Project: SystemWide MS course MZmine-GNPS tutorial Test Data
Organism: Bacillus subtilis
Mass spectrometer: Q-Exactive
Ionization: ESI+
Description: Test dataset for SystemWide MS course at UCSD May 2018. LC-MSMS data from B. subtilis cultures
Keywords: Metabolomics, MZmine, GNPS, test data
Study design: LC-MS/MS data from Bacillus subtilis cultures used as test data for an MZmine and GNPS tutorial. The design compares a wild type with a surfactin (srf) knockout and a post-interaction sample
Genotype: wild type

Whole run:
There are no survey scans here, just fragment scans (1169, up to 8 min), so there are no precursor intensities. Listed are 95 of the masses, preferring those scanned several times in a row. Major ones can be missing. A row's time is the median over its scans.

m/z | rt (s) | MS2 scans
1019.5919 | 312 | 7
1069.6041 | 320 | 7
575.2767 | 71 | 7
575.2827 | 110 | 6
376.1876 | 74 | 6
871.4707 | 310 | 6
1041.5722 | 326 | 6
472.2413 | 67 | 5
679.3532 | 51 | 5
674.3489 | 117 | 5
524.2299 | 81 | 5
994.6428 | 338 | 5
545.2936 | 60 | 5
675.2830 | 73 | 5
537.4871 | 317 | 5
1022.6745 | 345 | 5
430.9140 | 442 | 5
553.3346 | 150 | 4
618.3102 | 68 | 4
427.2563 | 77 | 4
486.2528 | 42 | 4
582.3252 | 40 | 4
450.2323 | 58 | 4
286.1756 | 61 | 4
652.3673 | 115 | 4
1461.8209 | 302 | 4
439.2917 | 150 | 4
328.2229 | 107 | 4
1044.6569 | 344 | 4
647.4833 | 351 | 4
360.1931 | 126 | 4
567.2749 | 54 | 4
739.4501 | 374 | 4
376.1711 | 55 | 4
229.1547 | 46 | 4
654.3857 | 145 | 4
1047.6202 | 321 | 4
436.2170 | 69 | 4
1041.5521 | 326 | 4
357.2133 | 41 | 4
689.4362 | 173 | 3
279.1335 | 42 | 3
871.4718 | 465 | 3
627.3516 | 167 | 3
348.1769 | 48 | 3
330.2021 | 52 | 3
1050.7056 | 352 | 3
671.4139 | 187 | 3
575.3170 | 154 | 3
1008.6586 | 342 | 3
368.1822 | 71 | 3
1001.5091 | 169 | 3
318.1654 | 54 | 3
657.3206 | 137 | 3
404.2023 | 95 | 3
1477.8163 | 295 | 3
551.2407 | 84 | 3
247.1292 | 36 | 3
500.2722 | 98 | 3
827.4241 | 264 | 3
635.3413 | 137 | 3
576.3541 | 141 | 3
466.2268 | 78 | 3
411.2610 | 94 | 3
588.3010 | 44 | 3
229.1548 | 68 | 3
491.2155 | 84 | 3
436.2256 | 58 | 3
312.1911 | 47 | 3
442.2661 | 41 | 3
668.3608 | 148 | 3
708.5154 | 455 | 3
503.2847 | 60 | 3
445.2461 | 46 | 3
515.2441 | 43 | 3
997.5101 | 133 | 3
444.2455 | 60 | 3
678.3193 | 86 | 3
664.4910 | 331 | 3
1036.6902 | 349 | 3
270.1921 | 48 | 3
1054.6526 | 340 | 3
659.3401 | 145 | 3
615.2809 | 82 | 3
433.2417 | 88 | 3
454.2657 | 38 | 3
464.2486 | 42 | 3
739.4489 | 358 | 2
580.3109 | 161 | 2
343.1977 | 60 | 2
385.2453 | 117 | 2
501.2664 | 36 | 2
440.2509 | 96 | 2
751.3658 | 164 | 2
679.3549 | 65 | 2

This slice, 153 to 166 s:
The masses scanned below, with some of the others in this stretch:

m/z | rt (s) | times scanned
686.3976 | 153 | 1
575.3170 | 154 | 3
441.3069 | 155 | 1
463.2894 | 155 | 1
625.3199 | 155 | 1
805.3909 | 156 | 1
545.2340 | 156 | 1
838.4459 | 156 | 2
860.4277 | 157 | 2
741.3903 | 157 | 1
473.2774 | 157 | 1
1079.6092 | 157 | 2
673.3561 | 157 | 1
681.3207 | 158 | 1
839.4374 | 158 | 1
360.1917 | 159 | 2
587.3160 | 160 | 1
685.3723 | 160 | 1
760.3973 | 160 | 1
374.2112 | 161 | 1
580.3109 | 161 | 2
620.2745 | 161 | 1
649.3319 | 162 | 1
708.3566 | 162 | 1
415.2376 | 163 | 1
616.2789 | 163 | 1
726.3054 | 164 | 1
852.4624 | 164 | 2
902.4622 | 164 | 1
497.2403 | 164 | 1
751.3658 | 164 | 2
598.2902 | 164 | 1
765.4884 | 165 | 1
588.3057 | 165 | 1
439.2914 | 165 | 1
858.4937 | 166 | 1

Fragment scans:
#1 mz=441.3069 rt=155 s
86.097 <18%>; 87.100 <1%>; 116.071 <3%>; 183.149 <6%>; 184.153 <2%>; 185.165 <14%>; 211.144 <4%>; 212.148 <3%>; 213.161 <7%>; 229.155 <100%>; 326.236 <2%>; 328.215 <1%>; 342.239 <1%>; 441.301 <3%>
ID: Likely formula C22H40N4O5 ([M+H]+, ion C22H41N4O5+).
Peak formulas, by exact mass: 86.097 C5H12N+; 183.149 C10H19N2O+; 185.165 C10H21N2O+; 229.155 C11H21N2O3+

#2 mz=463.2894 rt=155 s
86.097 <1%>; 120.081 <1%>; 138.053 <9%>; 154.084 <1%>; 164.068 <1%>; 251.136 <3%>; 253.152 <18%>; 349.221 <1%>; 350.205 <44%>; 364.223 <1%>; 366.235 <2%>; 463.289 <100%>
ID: Comes out with scan 1, and together they fit one molecule, C22H40N4O5, as [M+H]+ there and [M+Na]+ here. The ion is then C22H40N4NaO5+.
Peak formulas, by exact mass: 138.053 C5H9NNaO2+; 251.136 C11H20N2NaO3+; 253.152 C11H22N2NaO3+; 350.205 C16H29N3NaO4+; 463.289 C22H40N4NaO5+ precursor

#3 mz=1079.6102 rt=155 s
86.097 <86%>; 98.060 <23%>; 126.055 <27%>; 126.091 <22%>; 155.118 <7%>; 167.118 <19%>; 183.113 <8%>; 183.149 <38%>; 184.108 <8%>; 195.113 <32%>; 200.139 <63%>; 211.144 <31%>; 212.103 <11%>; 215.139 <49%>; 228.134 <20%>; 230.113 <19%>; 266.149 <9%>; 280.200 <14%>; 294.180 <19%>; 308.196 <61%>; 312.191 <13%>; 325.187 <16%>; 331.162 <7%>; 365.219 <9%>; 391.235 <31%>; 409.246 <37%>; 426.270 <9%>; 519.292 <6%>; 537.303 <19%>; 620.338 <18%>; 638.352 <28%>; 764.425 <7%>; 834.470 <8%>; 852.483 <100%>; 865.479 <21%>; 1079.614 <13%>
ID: [M+H]+ of C49H82N12O15; a weak lead is CCC(C)C(NC(=O)C(N)CC(N)=O)C(=O)N1CCCC1C(=O)N1CCCC1C(=O)NC(CC(C)C)C(=O)NC(C(=O)NC(CCC(N)=O)C(=O)NC(C(=O)N1CCCC1C(=O)NC(C(=O)O)C(C)C)C(C)O)C(C)O or something close to it.
Peak formulas, by exact mass: 86.097 C5H12N+; 98.060 C5H8NO+; 126.055 C6H8NO2+; 126.091 C7H12NO+; 155.118 C8H15N2O+; 167.118 C9H15N2O+; 183.113 C9H15N2O2+; 183.149 C10H19N2O+; 184.108 C8H14N3O2+; 195.113 C10H15N2O2+; 200.139 C9H18N3O2+; 211.144 C11H19N2O2+; 212.103 C9H14N3O3+; 215.139 C10H19N2O3+; 228.134 C10H18N3O3+; 230.113 C9H16N3O4+; 266.149 C13H20N3O3+; 280.200 C13H24N6O+•; 294.180 C13H22N6O2+•; 308.196 C16H26N3O3+; 312.191 C13H24N6O3+•; 325.187 C15H25N4O4+; 365.219 C18H29N4O4+; 1079.614 C49H83N12O15+ precursor
Candidates for C49H82N12O15 [M+H]+, with the chance of each: 0.29 CCC(C)C(NC(=O)C(N)CC(N)=O)C(=O)N1CCCC1C(=O)N1CCCC1C(=O)NC(CC(C)C)C(=O)NC(C(=O)NC(CCC(N)=O)C(=O)NC(C(=O)N1CCCC1C(=O)NC(C(=O)O)C(C)C)C(C)O)C(C)O; 0.71 other

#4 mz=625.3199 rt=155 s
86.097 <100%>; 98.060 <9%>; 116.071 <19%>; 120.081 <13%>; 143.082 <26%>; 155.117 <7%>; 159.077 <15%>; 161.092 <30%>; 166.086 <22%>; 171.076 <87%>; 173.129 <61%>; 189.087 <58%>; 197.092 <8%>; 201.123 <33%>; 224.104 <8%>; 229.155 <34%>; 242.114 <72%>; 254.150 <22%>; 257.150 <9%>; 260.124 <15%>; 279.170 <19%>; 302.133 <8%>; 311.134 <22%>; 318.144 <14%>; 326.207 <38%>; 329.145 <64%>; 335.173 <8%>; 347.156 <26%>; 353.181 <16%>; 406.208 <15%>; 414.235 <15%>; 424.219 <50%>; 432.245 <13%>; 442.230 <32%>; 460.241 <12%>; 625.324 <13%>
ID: Likely formula C28H44N6O10 ([M+H]+, ion C28H45N6O10+).
Peak formulas, by exact mass: 86.097 C5H12N+; 98.060 C5H8NO+; 116.071 C5H10NO2+; 120.081 C8H10N+; 143.082 C6H11N2O2+; 155.117 C8H15N2O+; 159.077 C6H11N2O3+; 161.092 C6H13N2O3+; 166.086 C9H12NO2+; 171.076 C7H11N2O3+; 173.129 C8H17N2O2+; 189.087 C7H13N2O4+; 197.092 C9H13N2O3+; 201.123 C9H17N2O3+; 229.155 C11H21N2O3+; 242.114 C10H16N3O4+; 254.150 C12H20N3O3+; 257.150 C12H21N2O4+; 260.124 C10H18N3O5+; 279.170 C15H23N2O3+; 311.134 C12H23O9+; 318.144 C16H20N3O4+; 326.207 C16H28N3O4+; 347.156 C13H23N4O7+; 432.245 C18H34N5O7+; 442.230 C19H32N5O7+; 460.241 C19H34N5O8+; 625.324 C28H45N6O10+ precursor

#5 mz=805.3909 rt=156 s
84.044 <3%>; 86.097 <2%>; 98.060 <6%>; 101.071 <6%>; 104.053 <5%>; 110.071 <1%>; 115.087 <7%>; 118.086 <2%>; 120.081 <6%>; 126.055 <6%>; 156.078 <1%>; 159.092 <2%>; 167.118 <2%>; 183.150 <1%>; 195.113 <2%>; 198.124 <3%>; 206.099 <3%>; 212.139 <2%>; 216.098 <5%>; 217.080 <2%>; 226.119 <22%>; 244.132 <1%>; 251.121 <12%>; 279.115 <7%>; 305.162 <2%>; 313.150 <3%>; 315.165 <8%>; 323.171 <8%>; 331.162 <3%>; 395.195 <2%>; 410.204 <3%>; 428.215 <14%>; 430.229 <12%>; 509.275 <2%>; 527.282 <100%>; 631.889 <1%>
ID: Likely formula C37H56N8O10S ([M+H]+, ion C37H57N8O10S+).
Peak formulas, by exact mass: 98.060 C5H8NO+; 101.071 C4H9N2O+; 104.053 C4H10NS+; 115.087 C5H11N2O+; 120.081 C8H10N+; 126.055 C6H8NO2+; 216.098 C8H14N3O4+; 226.119 C10H16N3O3+
Candidates for C37H56N8O10S [M+H]+, with the chance of each: 0.19 CSCCC(N)C(=O)NC(Cc1ccccc1)C(=O)N1CCCC1C(=O)N1CCCC1C(=O)NC(CCC(N)=O)C(=O)NC(CO)C(=O)NC(C(=O)O)C(C)C (in silico); 0.81 other

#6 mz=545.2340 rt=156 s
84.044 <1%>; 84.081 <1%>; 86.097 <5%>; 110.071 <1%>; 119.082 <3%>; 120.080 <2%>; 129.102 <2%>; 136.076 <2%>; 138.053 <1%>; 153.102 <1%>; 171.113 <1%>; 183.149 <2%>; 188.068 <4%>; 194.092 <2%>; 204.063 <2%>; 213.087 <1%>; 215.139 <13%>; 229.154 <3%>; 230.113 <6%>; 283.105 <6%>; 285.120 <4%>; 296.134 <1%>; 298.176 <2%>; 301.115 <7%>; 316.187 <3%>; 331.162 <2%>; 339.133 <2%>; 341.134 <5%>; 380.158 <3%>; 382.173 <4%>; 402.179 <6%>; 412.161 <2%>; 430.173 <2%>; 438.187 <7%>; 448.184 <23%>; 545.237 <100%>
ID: Small ions: 136.076 C8H10NO+, 129.102 C6H13N2O+, 120.080 C8H10N+, 119.082 C4H11N2O2+, 86.097 C5H12N+, 84.081 C5H10N+. Often a marker: 86.097 (leucine or isoleucine immonium); isomers are possible. No formula scored well. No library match.

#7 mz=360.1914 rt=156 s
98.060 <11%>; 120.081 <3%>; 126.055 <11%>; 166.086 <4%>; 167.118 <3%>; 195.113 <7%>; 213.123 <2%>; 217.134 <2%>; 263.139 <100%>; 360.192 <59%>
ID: Composition C19H26N3O4+; not identified further.
Peak formulas, by exact mass: 98.060 C5H8NO+; 126.055 C6H8NO2+; 195.113 C10H15N2O2+; 263.139 C14H19N2O3+ (loss of C5H7NO); 360.192 C19H26N3O4+ precursor

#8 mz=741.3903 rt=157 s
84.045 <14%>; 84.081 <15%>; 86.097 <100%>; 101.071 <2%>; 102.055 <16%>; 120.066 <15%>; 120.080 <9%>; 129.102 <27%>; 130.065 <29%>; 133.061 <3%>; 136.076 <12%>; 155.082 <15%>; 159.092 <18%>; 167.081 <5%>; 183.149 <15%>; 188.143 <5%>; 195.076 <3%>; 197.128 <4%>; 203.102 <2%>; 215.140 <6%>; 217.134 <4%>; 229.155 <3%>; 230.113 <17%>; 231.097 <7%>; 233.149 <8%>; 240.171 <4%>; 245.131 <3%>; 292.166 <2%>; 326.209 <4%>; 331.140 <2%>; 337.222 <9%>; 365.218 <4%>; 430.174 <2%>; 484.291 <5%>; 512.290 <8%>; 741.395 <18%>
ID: Small ions: 167.081 C8H11N2O2+, 159.092 C10H11N2+, 155.082 C7H11N2O2+, 136.076 C8H10NO+, 130.065 C9H8N+, 129.102 C6H13N2O+, 120.066 C4H10NO3+, 102.055 C4H8NO2+, 86.097 C5H12N+, 84.081 C5H10N+, 84.045 C4H6NO+. Often a marker: 159.092 (tryptophan immonium), 130.065 (indole methylene), 86.097 (leucine or isoleucine immonium); isomers are possible. No formula scored well. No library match.

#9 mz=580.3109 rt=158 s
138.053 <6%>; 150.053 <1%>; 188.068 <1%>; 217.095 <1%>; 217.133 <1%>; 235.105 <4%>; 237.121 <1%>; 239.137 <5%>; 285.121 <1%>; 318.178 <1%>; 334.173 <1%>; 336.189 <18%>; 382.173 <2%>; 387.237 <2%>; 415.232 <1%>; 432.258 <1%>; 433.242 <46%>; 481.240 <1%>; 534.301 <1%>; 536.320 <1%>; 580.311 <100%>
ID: [M+Na]+ of C29H43N5O6; probably CC(C)C(N)C(=O)NC(C(=O)N1CCCC1C(=O)N1CCCC1C(=O)NC(Cc1ccccc1)C(=O)O)C(C)C or a near isomer.
Peak formulas, by exact mass: 138.053 C5H9NNaO2+; 235.105 C10H16N2NaO3+; 239.137 C10H20N2NaO3+; 336.189 C15H27N3NaO4+; 387.237 C19H32N4NaO3+; 433.242 C20H34N4NaO5+; 580.311 C29H43N5NaO6+ precursor

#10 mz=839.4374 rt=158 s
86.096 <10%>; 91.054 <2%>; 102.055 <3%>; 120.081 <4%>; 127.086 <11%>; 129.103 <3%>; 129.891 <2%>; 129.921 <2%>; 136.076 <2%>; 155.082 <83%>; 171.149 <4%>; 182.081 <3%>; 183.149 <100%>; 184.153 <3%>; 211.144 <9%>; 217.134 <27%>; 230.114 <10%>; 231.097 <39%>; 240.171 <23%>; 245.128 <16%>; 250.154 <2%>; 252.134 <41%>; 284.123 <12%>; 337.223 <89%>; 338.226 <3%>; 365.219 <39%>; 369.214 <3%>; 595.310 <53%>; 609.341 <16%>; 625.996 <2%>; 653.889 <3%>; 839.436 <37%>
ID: Small ions: 155.082 C7H11N2O2+, 127.086 C6H11N2O+, 86.096 C5H12N+. No formula scored well. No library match.

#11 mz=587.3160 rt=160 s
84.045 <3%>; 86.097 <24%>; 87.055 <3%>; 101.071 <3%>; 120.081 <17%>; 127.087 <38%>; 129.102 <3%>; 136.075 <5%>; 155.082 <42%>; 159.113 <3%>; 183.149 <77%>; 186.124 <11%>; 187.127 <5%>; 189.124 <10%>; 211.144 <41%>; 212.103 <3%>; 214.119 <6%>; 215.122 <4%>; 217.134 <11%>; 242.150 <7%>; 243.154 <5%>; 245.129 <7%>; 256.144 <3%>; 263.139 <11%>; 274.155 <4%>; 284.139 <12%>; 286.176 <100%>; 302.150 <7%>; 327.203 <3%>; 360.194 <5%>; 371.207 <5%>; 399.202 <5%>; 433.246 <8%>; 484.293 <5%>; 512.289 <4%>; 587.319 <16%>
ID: Likely formula C29H42N6O7 ([M+H]+, ion C29H43N6O7+).
Peak formulas, by exact mass: 86.097 C5H12N+; 120.081 C8H10N+; 127.087 C6H11N2O+; 136.075 C8H10NO+; 155.082 C7H11N2O2+; 183.149 C10H19N2O+; 186.124 C8H16N3O2+; 189.124 C8H17N2O3+; 211.144 C11H19N2O2+; 214.119 C9H16N3O3+; 217.134 C13H17N2O+; 242.150 C11H20N3O3+; 245.129 C14H17N2O2+; 263.139 C14H19N2O3+; 284.139 C16H18N3O2+; 286.176 C13H24N3O4+; 302.150 C16H20N3O3+; 399.202 C21H27N4O4+; 433.246 C22H33N4O5+; 484.293 C26H38N5O4+; 587.319 C29H43N6O7+ precursor
Candidates for C29H42N6O7 [M+H]+, with the chance of each: 0.13 CC(C)CC(NC(=O)C1CCCN1C(=O)C(Cc1ccccc1)NC(=O)C1CCCN1C(=O)CN)C(=O)NCC(=O)O (in silico); 0.06 CCC(C)C(NC(=O)C1CCCN1C(=O)C(Cc1ccccc1)NC(=O)C1CCCN1C(=O)CN)C(=O)NCC(=O)O (in silico); 0.81 other

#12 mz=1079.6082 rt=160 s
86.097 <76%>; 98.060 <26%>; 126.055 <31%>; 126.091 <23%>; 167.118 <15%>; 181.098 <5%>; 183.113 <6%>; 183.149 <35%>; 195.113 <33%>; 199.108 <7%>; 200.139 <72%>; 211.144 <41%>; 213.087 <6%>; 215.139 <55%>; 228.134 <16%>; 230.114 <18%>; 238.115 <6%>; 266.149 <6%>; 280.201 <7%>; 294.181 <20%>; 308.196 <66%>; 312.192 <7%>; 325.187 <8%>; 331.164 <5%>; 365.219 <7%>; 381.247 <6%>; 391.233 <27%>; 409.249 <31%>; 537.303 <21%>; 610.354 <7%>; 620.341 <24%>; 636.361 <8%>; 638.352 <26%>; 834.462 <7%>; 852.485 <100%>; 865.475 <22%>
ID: [M+H]+ of C49H82N12O15; a weak lead is CCC(C)C(NC(=O)C(N)CC(N)=O)C(=O)N1CCCC1C(=O)N1CCCC1C(=O)NC(CC(C)C)C(=O)NC(C(=O)NC(CCC(N)=O)C(=O)NC(C(=O)N1CCCC1C(=O)NC(C(=O)O)C(C)C)C(C)O)C(C)O or something close to it.
Peak formulas, by exact mass: 86.097 C5H12N+; 98.060 C5H8NO+; 126.055 C6H8NO2+; 126.091 C7H12NO+; 167.118 C9H15N2O+; 181.098 C9H13N2O2+; 183.113 C9H15N2O2+; 183.149 C10H19N2O+; 195.113 C10H15N2O2+; 199.108 C9H15N2O3+; 200.139 C9H18N3O2+; 211.144 C11H19N2O2+; 215.139 C10H19N2O3+; 228.134 C10H18N3O3+; 230.114 C9H16N3O4+; 238.115 C6H16N5O5+; 266.149 C13H20N3O3+; 280.201 C15H26N3O2+; 294.181 C15H24N3O3+; 308.196 C14H24N6O2+•; 331.164 C14H19N8O2+; 409.249 C25H33N2O3+; 834.462 C40H64N7O12+; 865.475 C34H65N12O14+
Candidates for C49H82N12O15 [M+H]+, with the chance of each: 0.29 CCC(C)C(NC(=O)C(N)CC(N)=O)C(=O)N1CCCC1C(=O)N1CCCC1C(=O)NC(CC(C)C)C(=O)NC(C(=O)NC(CCC(N)=O)C(=O)NC(C(=O)N1CCCC1C(=O)NC(C(=O)O)C(C)C)C(C)O)C(C)O; 0.71 other

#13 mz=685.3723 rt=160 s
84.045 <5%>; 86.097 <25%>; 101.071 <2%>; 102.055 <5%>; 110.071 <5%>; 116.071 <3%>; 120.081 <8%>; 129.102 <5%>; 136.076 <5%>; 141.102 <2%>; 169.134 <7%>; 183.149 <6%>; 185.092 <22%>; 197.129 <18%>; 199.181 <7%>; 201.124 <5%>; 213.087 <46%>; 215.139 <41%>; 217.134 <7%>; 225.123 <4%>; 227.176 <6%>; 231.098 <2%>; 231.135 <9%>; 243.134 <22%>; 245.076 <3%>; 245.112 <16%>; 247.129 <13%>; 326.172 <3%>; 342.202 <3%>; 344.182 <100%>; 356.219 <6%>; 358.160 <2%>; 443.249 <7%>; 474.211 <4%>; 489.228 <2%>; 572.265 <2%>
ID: Small ions: 169.134 C9H17N2O+, 120.081 C8H10N+, 110.071 C5H8N3+, 86.097 C5H12N+. Often a marker: 86.097 (leucine or isoleucine immonium); isomers are possible. No formula scored well. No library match.

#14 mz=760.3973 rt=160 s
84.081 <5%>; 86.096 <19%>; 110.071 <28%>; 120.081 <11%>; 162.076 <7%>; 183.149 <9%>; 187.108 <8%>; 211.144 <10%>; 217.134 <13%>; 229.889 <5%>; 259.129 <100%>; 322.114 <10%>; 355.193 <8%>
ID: Small ions: 120.081 C8H10N+, 110.071 C5H8N3+, 86.096 C5H12N+, 84.081 C5H10N+. Often a marker: 110.071 (histidine immonium), 86.096 (leucine or isoleucine immonium); isomers are possible. No formula scored well. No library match.

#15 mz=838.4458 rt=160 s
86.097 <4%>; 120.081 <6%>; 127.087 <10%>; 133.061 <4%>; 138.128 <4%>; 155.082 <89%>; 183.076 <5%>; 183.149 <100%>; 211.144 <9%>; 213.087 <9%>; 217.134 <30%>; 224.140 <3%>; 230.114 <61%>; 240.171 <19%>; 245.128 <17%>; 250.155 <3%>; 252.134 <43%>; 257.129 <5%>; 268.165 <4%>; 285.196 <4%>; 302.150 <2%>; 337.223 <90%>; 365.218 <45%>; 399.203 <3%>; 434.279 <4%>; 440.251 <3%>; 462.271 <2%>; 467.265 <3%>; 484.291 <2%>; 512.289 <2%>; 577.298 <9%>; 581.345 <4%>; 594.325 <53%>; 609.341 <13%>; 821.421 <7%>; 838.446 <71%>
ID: Likely formula C41H59N9O10 ([M+H]+, ion C41H60N9O10+).
Peak formulas, by exact mass: 86.097 C5H12N+; 120.081 C8H10N+; 127.087 C6H11N2O+; 133.061 C4H9N2O3+; 138.128 C9H16N+; 155.082 C7H11N2O2+; 183.076 C8H11N2O3+; 183.149 C10H19N2O+; 211.144 C11H19N2O2+; 213.087 C9H13N2O4+; 217.134 C13H17N2O+; 230.114 C9H16N3O4+; 240.171 C12H22N3O2+; 245.128 C14H17N2O2+; 252.134 C12H18N3O3+; 257.129 C15H17N2O2+; 365.218 C18H29N4O4+; 434.279 C27H36N3O2+; 577.298 C27H41N6O8+; 594.325 C27H44N7O8+; 821.421 C41H57N8O10+ (loss of NH3); 838.446 C41H60N9O10+ precursor
Candidates for C41H59N9O10 [M+H]+, with the chance of each: 0.45 CCC(C)C(NC(=O)C1CCCN1C(=O)CNC(=O)C1CCCN1C(=O)C(Cc1ccccc1)NC(=O)C1CCCN1)C(=O)N1CCCC1C(=O)NC(CC(N)=O)C(=O)O; 0.04 CC(C)CC(NC(=O)C1CCCN1C(=O)CNC(=O)C1CCCN1C(=O)C(Cc1ccccc1)NC(=O)C1CCCN1)C(=O)N1CCCC1C(=O)NC(CC(N)=O)C(=O)O (in silico); 0.51 other

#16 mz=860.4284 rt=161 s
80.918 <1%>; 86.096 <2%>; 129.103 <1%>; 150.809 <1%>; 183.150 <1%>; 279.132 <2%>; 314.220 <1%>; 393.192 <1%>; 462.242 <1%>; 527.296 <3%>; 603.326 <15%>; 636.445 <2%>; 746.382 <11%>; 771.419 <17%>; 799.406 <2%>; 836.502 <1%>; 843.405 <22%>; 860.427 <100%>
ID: Comes out with scan 15, and the two masses fit one molecule, C41H59N9O10, as [M+H]+ there and [M+Na]+ here. So this ion is probably C41H59N9NaO10+.
Peak formulas, by exact mass: 86.096 C5H12N+; 129.103 C6H13N2O+; 183.150 C10H19N2O+; 314.220 C17H29N3NaO+; 860.427 C41H59N9NaO10+ precursor
Candidates for C41H59N9O10 [M+Na]+, with the chance of each: 0.18 CCC(C)C(NC(=O)C1CCCN1C(=O)CNC(=O)C1CCCN1C(=O)C(Cc1ccccc1)NC(=O)C1CCCN1)C(=O)N1CCCC1C(=O)NC(CC(N)=O)C(=O)O; 0.07 CC(C)CC(NC(=O)C1CCCN1C(=O)CNC(=O)C1CCCN1C(=O)C(Cc1ccccc1)NC(=O)C1CCCN1)C(=O)N1CCCC1C(=O)NC(CC(N)=O)C(=O)O (in silico); 0.75 other

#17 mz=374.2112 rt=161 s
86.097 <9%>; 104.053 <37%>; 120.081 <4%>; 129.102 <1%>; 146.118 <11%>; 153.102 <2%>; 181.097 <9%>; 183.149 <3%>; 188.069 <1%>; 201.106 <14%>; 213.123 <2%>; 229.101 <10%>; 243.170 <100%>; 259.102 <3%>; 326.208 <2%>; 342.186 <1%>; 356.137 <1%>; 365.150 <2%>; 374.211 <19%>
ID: Likely formula C17H31N3O4S ([M+H]+, ion C17H32N3O4S+).
Peak formulas, by exact mass: 86.097 C5H12N+; 104.053 C4H10NS+; 120.081 C8H10N+; 146.118 C7H16NO2+; 181.097 C9H13N2O2+; 201.106 C9H17N2OS+; 229.101 C10H17N2O2S+; 243.170 C12H23N2O3+; 374.211 C17H32N3O4S+ precursor
Candidates for C17H31N3O4S [M+H]+, with the chance of each: 0.05 CCC(C)C(NC(=O)C1CCCN1C(=O)C(N)CCSC)C(=O)OC (in silico); 0.05 COC(=O)C(CC(C)C)NC(=O)C1CCCN1C(=O)C(N)CCSC (in silico); 0.90 other

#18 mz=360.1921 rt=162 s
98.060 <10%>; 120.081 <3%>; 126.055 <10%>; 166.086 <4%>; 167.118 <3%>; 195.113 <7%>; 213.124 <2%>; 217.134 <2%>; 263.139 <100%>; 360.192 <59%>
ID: [M+H]+ of C19H25N3O4; a weak lead is Pro-Pro-Phe, O=C(O)C(Cc1ccccc1)NC(=O)C1CCCN1C(=O)C1CCCN1 or something close to it.
Peak formulas, by exact mass: 98.060 C5H8NO+; 126.055 C6H8NO2+; 166.086 C9H12NO2+; 195.113 C10H15N2O2+; 263.139 C14H19N2O3+ (loss of C5H7NO); 360.192 C19H26N3O4+ precursor

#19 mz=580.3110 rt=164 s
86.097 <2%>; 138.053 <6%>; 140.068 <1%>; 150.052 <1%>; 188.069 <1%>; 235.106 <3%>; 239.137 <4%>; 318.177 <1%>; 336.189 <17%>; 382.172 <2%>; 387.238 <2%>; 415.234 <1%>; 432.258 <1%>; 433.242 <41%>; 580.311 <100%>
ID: [M+Na]+ of C29H43N5O6; probably CC(C)C(N)C(=O)NC(C(=O)N1CCCC1C(=O)N1CCCC1C(=O)NC(Cc1ccccc1)C(=O)O)C(C)C or a near isomer.
Peak formulas, by exact mass: 86.097 C5H12N+; 138.053 C5H9NNaO2+; 235.106 C10H16N2NaO3+; 239.137 C10H20N2NaO3+; 336.189 C15H27N3NaO4+; 382.172 C16H24N5O6+; 433.242 C20H34N4NaO5+; 580.311 C29H43N5NaO6+ precursor

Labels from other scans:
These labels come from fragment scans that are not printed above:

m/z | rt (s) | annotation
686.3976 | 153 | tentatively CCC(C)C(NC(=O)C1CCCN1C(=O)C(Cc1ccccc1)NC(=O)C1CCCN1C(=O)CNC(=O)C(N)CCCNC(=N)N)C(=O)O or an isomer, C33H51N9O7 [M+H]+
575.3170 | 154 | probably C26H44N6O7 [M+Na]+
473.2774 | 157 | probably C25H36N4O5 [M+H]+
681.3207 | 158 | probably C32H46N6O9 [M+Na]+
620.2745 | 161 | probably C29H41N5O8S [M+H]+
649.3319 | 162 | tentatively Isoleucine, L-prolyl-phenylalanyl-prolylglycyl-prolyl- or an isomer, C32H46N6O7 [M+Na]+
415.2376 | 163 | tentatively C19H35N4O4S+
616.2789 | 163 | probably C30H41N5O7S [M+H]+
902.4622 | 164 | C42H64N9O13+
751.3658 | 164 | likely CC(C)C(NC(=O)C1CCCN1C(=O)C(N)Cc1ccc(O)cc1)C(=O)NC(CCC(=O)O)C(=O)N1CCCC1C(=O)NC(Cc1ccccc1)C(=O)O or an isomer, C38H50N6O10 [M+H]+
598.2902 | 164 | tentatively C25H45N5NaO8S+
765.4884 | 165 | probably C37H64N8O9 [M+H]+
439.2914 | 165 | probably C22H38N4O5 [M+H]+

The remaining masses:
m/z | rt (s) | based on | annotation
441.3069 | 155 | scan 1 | probably C22H40N4O5 [M+H]+
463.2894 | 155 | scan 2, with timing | probably [M+Na]+ of the molecule that gives 441.3069 (C22H40N4O5)
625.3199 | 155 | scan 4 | probably C28H44N6O10 [M+H]+
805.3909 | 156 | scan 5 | probably C37H56N8O10S [M+H]+
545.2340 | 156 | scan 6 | unlabelled
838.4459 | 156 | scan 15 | probably C41H59N9O10 [M+H]+
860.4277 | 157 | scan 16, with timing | probably [M+Na]+ of the molecule that gives 838.4459 (C41H59N9O10)
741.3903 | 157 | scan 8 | unlabelled
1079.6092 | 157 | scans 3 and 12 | tentatively CCC(C)C(NC(=O)C(N)CC(N)=O)C(=O)N1CCCC1C(=O)N1CCCC1C(=O)NC(CC(C)C)C(=O)NC(C(=O)NC(CCC(N)=O)C(=O)NC(C(=O)N1CCCC1C(=O)NC(C(=O)O)C(C)C)C(C)O)C(C)O or an isomer, C49H82N12O15 [M+H]+
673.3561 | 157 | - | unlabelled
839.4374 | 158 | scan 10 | unlabelled
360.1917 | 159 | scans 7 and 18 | tentatively Pro-Pro-Phe or an isomer, C19H25N3O4 [M+H]+
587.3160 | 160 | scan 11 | probably C29H42N6O7 [M+H]+
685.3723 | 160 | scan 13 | unlabelled
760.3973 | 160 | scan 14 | unlabelled
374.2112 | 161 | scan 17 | probably C17H31N3O4S [M+H]+
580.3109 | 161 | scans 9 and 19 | likely CC(C)C(N)C(=O)NC(C(=O)N1CCCC1C(=O)N1CCCC1C(=O)NC(Cc1ccccc1)C(=O)O)C(C)C or an isomer, C29H43N5O6 [M+Na]+
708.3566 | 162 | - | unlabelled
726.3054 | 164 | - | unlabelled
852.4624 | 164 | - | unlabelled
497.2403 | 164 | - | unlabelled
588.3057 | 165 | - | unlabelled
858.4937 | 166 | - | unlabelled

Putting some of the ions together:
- At 155 s, 2 masses probably come from one molecule, C22H40N4O5: 441.3069 [M+H]+ and 463.2894 [M+Na]+.
- At 156 s, 2 masses probably come from one molecule, C41H59N9O10: 838.4459 [M+H]+ and 860.4277 [M+Na]+.